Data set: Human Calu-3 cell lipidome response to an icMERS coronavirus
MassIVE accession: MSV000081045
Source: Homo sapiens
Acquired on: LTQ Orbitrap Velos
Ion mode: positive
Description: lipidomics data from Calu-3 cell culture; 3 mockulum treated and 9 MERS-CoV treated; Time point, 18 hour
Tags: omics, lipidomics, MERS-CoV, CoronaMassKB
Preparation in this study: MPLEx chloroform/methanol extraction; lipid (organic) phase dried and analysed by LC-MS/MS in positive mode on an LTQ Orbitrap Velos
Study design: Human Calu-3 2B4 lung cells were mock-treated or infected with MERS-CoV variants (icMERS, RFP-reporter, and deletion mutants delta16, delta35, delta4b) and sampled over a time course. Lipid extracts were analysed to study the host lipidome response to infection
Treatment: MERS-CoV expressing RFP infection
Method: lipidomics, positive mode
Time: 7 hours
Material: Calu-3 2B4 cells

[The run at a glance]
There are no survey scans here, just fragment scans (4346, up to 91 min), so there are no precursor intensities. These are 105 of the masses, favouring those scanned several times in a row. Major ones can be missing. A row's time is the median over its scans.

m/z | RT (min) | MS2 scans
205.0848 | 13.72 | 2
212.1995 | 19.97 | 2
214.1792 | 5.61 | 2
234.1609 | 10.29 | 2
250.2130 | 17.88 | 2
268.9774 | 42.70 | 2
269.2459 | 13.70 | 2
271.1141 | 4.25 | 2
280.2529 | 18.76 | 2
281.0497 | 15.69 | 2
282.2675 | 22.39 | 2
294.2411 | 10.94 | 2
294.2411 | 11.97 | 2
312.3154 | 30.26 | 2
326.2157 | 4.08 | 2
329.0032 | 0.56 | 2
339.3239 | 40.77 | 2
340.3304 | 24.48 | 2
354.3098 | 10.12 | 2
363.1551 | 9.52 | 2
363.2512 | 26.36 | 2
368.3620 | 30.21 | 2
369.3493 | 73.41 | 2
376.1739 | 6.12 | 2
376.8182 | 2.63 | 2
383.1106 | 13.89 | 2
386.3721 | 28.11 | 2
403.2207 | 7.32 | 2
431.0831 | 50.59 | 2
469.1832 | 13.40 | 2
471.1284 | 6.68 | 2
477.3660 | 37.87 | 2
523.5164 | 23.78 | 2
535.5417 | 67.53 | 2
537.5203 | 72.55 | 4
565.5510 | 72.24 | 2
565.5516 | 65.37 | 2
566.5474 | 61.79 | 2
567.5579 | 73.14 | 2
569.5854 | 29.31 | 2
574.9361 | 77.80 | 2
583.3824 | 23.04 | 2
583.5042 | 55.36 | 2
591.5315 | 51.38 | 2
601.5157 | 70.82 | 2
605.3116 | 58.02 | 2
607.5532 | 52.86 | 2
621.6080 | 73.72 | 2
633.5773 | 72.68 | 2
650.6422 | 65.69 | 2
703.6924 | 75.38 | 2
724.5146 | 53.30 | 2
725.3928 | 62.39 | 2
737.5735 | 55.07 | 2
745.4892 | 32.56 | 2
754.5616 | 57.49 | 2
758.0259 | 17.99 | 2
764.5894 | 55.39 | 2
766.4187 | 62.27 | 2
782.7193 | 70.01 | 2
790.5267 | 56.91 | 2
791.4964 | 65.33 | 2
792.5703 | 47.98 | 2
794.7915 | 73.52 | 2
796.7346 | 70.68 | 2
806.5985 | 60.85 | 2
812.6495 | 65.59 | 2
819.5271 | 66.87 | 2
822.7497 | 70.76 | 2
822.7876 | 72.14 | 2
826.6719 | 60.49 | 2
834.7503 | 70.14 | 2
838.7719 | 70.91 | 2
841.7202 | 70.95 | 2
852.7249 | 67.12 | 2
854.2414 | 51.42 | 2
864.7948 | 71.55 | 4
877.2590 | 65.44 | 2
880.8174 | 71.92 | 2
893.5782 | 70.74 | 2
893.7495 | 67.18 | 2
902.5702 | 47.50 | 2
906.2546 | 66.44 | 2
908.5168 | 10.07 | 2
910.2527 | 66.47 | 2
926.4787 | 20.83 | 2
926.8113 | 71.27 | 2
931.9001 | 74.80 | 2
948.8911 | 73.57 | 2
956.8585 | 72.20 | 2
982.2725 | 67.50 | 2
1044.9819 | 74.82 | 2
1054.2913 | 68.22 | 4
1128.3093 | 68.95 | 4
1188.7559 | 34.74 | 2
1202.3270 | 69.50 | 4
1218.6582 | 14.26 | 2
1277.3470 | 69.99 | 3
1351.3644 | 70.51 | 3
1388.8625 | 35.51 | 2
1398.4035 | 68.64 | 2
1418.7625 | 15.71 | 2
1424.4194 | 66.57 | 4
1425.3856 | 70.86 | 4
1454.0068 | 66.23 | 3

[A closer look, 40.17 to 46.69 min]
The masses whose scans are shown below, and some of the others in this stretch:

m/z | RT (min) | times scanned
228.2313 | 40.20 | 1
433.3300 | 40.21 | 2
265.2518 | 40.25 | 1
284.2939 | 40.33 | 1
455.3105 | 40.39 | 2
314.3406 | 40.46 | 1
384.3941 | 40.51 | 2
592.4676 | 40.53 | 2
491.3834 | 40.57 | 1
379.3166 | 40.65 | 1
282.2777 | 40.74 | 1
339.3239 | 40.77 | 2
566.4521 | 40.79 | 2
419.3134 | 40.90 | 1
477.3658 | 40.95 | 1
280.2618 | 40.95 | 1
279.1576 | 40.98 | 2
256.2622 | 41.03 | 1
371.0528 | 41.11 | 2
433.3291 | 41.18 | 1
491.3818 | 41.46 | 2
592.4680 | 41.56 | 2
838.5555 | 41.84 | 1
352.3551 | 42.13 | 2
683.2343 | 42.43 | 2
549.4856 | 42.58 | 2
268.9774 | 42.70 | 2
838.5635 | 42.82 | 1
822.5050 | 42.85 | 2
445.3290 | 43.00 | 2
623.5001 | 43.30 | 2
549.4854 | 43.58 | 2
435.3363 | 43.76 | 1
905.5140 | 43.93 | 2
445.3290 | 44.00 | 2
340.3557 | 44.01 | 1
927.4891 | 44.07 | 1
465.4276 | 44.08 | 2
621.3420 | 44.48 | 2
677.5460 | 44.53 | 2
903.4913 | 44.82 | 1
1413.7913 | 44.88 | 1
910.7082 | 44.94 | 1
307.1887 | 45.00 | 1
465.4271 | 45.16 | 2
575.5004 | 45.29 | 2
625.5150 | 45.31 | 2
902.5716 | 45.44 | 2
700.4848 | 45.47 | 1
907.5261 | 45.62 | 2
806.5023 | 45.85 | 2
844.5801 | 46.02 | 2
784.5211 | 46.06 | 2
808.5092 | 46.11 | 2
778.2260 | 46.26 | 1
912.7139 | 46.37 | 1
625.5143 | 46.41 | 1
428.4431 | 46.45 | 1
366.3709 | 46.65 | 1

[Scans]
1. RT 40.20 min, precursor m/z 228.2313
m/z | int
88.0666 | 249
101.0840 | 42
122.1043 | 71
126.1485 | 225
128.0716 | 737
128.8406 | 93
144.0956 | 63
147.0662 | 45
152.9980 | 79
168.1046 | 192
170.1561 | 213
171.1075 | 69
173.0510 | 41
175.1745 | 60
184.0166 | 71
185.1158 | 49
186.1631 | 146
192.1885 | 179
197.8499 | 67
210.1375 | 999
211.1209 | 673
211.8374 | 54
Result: Best ion formula, uncertain: C14H30NO+. This scan alone may not settle the call. Much of the strong signal is not assigned to this ion.

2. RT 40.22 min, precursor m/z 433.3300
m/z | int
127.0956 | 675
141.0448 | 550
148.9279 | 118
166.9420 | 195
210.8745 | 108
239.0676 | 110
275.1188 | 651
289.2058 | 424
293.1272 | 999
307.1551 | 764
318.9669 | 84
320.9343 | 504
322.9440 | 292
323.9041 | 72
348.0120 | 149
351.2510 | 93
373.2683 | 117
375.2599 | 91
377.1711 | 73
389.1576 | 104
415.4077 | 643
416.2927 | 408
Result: Best ion formula, uncertain: C27H45O4+. This scan alone may not settle the call. Much of the strong signal is not assigned to this ion.

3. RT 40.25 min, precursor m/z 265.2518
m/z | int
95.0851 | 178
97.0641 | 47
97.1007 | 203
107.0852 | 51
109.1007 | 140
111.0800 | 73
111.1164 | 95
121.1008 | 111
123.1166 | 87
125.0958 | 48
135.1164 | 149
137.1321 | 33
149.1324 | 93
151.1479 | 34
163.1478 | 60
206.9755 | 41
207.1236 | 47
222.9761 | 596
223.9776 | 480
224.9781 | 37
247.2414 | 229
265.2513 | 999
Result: The ion is C18H33O+. Confidence 1.00. Likely class: Fatty Acyls.
Peak assignments: 95.0851 = C7H11+; 97.0641 = C6H9O+; 97.1007 = C7H13+; 107.0852 = C8H11+; 109.1007 = C8H13+; 111.0800 = C7H11O+; 111.1164 = C8H15+; 121.1008 = C9H13+; 123.1166 = C9H15+; 125.0958 = C8H13O+; 135.1164 = C10H15+; 137.1321 = C10H17+; 149.1324 = C11H17+; 151.1479 = C11H19+; 163.1478 = C12H19+; 247.2414 = C18H31+; 265.2513 = C18H33O+ (precursor)

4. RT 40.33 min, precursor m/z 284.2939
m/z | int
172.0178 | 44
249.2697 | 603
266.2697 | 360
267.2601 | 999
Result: Best ion formula, uncertain: C18H38NO+. This scan alone may not settle the call. Much of the strong signal is not assigned to this ion.

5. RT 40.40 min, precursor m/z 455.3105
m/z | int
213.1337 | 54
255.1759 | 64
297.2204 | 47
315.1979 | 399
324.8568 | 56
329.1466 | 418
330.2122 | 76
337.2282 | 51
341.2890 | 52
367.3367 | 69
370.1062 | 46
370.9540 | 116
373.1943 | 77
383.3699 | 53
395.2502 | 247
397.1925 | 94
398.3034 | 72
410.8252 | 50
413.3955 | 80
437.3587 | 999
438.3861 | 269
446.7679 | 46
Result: Best ion formula, uncertain: C27H44NaO4+. This scan alone may not settle the call.

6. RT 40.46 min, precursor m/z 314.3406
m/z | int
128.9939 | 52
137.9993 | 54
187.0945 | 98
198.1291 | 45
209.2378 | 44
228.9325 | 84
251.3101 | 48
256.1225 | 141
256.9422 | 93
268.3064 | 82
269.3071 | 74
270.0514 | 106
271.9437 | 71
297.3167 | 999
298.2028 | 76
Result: Best ion formula, uncertain: C20H44NO+. This scan alone may not settle the call.

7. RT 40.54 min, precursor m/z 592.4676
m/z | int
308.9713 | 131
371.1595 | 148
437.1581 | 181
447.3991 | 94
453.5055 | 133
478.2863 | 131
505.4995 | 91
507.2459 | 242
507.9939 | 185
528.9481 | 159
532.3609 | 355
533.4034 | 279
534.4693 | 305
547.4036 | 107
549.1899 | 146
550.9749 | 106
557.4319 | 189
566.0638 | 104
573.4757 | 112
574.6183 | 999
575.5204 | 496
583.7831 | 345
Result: The ion is C32H67NO6P+. This scan alone may not settle the call. Much of the strong signal is not assigned to this ion.

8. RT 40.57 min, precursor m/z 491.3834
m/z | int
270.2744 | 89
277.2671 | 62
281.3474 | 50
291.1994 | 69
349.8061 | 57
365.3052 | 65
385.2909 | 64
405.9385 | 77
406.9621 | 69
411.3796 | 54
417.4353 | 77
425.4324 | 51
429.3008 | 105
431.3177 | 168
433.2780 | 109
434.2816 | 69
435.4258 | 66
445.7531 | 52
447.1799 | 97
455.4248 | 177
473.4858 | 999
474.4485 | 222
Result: Best ion formula, uncertain: C29H51N2O4+. This scan alone may not settle the call.

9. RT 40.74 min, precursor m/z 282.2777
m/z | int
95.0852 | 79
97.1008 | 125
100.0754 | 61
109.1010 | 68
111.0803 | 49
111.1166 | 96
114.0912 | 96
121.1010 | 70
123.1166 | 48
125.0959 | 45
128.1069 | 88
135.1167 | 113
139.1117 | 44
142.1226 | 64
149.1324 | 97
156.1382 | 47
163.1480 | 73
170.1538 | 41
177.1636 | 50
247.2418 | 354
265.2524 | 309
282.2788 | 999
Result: Tentatively the lipid FA 18:1 amide (C18H35NO, [M+H]+). Confidence 0.61.
Peak assignments: 95.0852 = C7H11+; 97.1008 = C7H13+; 100.0754 = C5H10NO+; 109.1010 = C8H13+; 111.0803 = C7H11O+; 111.1166 = C8H15+; 114.0912 = C6H12NO+; 121.1010 = C9H13+; 123.1166 = C9H15+; 125.0959 = C8H13O+; 128.1069 = C7H14NO+; 135.1167 = C10H15+; 139.1117 = C9H15O+; 142.1226 = C8H16NO+; 149.1324 = C11H17+; 156.1382 = C9H18NO+; 170.1538 = C10H20NO+; 247.2418 = C18H31+; 265.2524 = C18H33O+; 282.2788 = C18H36NO+ (precursor)

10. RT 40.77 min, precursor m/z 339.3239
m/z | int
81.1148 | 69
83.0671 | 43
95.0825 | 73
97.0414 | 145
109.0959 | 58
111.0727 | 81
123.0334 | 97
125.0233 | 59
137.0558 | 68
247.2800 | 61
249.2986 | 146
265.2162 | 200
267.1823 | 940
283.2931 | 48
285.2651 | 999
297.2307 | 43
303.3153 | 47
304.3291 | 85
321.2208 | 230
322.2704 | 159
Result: The ion is C22H43O2+. This scan alone may not settle the call. Much of the strong signal is not assigned to this ion.

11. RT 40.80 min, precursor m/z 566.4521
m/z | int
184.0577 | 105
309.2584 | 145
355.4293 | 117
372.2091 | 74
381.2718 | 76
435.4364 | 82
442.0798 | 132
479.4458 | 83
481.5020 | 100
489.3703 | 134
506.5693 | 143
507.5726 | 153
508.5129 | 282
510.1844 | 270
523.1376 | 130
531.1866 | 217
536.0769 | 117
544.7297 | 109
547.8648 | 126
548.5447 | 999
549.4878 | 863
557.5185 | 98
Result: The ion is C30H65NO6P+. This scan alone may not settle the call. Much of the strong signal is not assigned to this ion.

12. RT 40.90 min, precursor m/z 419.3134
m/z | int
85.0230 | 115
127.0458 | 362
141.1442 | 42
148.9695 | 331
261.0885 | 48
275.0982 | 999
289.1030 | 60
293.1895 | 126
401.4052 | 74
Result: The ion is C26H43O4+. This scan alone may not settle the call. Much of the strong signal is not assigned to this ion.

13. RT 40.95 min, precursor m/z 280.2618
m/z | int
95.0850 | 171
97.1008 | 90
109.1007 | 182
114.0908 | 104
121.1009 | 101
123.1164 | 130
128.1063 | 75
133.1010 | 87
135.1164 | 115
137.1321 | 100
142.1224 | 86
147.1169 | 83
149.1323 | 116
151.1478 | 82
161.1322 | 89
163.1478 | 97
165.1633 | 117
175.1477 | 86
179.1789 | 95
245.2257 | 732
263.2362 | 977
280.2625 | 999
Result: Tentatively the lipid FA 18:2 amide (C18H33NO, [M+H]+). Confidence 0.66.
Peak assignments: 95.0850 = C7H11+; 97.1008 = C7H13+; 109.1007 = C8H13+; 114.0908 = C6H12NO+; 121.1009 = C9H13+; 123.1164 = C9H15+; 128.1063 = C7H14NO+; 133.1010 = C10H13+; 135.1164 = C10H15+; 137.1321 = C10H17+; 142.1224 = C8H16NO+; 147.1169 = C11H15+; 149.1323 = C11H17+; 151.1478 = C11H19+; 163.1478 = C12H19+; 165.1633 = C12H21+; 179.1789 = C13H23+; 245.2257 = C18H29+; 263.2362 = C18H31O+; 280.2625 = C18H34NO+ (precursor)

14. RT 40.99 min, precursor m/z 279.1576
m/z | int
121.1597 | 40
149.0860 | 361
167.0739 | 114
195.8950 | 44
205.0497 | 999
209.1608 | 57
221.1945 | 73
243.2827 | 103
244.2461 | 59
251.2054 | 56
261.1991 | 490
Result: The ion is C16H23O4+. This scan alone may not settle the call. Much of the strong signal is not assigned to this ion.

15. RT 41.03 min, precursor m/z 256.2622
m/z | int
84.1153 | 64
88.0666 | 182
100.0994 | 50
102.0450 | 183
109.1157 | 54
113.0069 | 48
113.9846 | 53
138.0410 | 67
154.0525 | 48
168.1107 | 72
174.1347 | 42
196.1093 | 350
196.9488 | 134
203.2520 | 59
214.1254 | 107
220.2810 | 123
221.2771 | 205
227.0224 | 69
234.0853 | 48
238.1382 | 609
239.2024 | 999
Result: Best ion formula, uncertain: C16H34NO+. Much of the strong signal is not assigned to this ion.

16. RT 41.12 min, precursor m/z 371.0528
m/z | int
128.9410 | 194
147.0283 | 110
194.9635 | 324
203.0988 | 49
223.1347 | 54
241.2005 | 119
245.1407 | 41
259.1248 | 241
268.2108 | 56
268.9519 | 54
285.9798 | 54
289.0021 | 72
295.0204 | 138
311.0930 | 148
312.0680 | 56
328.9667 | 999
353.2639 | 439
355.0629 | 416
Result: Likely metal adduct ion. This scan alone may not settle the call. Confidence 0.76.

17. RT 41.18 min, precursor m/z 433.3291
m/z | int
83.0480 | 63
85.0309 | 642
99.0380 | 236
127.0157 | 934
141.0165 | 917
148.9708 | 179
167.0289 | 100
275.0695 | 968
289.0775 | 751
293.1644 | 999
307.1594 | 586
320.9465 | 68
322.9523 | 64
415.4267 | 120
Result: Best ion formula, uncertain: C27H45O4+. This scan alone may not settle the call. Much of the strong signal is not assigned to this ion.

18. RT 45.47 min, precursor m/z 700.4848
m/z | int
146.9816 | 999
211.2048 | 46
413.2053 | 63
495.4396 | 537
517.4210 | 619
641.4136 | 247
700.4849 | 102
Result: Level 3: C36H72NO8P | [M+Na]+ | PC 28:0 or isomer.
Peak assignments: 146.9816 = C2H5NaO4P+; 211.2048 = C14H27O+; 413.2053 = C19H35NaO6P+; 495.4396 = C31H59O4+; 517.4210 = C31H58NaO4+; 700.4849 = C36H72NNaO8P+ (precursor)

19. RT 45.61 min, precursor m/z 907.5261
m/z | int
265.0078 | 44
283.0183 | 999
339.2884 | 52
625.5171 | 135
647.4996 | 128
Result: C47H81NaO13P+; most likely C47H81O13P as [M+Na]+. No structure assigned. Confidence 0.98.
Peak assignments: 265.0078 = C6H11NaO8P+; 283.0183 = C6H13NaO9P+; 339.2884 = C21H39O3+

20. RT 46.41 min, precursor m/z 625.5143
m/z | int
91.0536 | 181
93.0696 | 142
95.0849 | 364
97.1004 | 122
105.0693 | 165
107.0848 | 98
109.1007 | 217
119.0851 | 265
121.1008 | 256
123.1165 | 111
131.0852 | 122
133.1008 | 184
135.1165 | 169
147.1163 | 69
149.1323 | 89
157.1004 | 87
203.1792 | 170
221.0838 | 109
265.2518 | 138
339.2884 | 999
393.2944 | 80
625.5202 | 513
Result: C41H69O4+; most likely C41H70O5 as [M+H-H2O]+. No structure assigned. Confidence 0.96. Likely class: Glycerolipids.
Peak assignments: 91.0536 = C7H7+; 93.0696 = C7H9+; 95.0849 = C7H11+; 97.1004 = C7H13+; 105.0693 = C8H9+; 107.0848 = C8H11+; 109.1007 = C8H13+; 119.0851 = C9H11+; 121.1008 = C9H13+; 123.1165 = C9H15+; 131.0852 = C10H11+; 133.1008 = C10H13+; 135.1165 = C10H15+; 147.1163 = C11H15+; 149.1323 = C11H17+; 157.1004 = C12H13+; 203.1792 = C15H23+; 265.2518 = C18H33O+; 339.2884 = C21H39O3+; 625.5202 = C41H69O4+ (precursor)

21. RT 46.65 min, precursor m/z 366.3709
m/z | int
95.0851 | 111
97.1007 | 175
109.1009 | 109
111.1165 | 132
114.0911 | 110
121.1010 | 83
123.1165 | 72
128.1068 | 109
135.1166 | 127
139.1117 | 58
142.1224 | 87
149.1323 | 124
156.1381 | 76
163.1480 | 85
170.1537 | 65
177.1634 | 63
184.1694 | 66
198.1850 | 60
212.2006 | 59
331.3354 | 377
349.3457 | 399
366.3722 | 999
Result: C24H48NO+; most likely C24H47NO as [M+H]+. No structure assigned. Confidence 0.98. Likely class: Fatty Acyls.
Peak assignments: 95.0851 = C7H11+; 97.1007 = C7H13+; 109.1009 = C8H13+; 111.1165 = C8H15+; 114.0911 = C6H12NO+; 121.1010 = C9H13+; 123.1165 = C9H15+; 128.1068 = C7H14NO+; 135.1166 = C10H15+; 139.1117 = C9H15O+; 142.1224 = C8H16NO+; 149.1323 = C11H17+; 156.1381 = C9H18NO+; 163.1480 = C12H19+; 170.1537 = C10H20NO+; 177.1634 = C13H21+; 184.1694 = C11H22NO+; 198.1850 = C12H24NO+; 212.2006 = C13H26NO+; 331.3354 = C24H43+; 349.3457 = C24H45O+; 366.3722 = C24H48NO+ (precursor)

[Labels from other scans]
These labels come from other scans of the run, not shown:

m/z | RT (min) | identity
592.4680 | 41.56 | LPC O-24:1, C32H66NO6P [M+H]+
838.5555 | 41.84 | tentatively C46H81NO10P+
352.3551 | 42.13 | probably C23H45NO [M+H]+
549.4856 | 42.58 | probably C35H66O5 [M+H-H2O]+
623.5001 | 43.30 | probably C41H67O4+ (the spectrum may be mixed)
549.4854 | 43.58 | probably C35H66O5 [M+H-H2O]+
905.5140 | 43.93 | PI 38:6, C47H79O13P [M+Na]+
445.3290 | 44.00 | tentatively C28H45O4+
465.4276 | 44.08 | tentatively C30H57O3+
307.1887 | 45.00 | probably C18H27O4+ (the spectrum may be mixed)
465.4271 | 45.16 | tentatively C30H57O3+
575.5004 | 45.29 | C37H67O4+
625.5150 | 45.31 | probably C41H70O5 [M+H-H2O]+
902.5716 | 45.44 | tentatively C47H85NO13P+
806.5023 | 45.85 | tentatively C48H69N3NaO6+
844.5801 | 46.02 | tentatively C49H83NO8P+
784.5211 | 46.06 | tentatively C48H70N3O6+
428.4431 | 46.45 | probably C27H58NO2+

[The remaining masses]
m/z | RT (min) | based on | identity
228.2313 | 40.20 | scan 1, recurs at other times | tentatively C14H30NO+ (the spectrum may be mixed) (perhaps background, or a peak's tail)
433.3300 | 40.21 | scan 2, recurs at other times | tentatively C27H45O4+ (the spectrum may be mixed) (perhaps background, or a peak's tail)
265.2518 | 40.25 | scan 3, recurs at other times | C18H33O+ (perhaps background, or a peak's tail)
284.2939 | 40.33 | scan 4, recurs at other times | tentatively C18H38NO+ (the spectrum may be mixed) (perhaps background, or a peak's tail)
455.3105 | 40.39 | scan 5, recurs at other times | tentatively C27H44NaO4+ (perhaps background, or a peak's tail)
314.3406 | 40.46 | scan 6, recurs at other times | tentatively C20H44NO+ (perhaps background, or a peak's tail)
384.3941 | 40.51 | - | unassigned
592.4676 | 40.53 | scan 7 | probably C32H67NO6P+ (the spectrum may be mixed)
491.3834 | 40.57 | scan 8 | tentatively C29H51N2O4+
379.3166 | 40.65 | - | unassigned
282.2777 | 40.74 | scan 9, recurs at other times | tentatively FA 18:1 amide, C18H35NO [M+H]+, usually a lab contaminant (perhaps background, or a peak's tail)
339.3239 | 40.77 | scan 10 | probably C22H43O2+ (the spectrum may be mixed)
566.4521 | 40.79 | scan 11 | probably C30H65NO6P+ (the spectrum may be mixed)
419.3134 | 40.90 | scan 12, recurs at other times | probably C26H43O4+ (the spectrum may be mixed) (perhaps background, or a peak's tail)
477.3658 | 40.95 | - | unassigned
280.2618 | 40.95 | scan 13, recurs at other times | tentatively FA 18:2 amide, C18H33NO [M+H]+ (perhaps background, or a peak's tail)
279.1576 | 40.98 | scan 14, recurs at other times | probably C16H23O4+ (the spectrum may be mixed) (perhaps background, or a peak's tail)
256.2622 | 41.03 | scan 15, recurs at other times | tentatively C16H34NO+ (the spectrum may be mixed) (perhaps background, or a peak's tail)
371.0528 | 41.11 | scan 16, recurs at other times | probably a metal adduct ion (perhaps background, or a peak's tail)
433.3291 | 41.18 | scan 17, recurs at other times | tentatively C27H45O4+ (the spectrum may be mixed) (perhaps background, or a peak's tail)
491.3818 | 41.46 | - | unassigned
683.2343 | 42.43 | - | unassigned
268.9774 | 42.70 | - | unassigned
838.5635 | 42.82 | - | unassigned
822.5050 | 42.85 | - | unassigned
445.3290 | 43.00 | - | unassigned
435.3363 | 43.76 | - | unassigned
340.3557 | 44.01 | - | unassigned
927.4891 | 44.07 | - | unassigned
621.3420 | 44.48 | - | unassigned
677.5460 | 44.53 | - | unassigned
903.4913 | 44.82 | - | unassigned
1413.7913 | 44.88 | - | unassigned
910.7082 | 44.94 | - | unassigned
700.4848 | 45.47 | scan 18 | tentatively PC 28:0 or an isomer, C36H72NO8P [M+Na]+
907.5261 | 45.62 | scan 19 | probably C47H81O13P [M+Na]+
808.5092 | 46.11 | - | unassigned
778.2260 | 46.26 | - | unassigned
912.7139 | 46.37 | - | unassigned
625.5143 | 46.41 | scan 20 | probably C41H70O5 [M+H-H2O]+
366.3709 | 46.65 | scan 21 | probably C24H47NO [M+H]+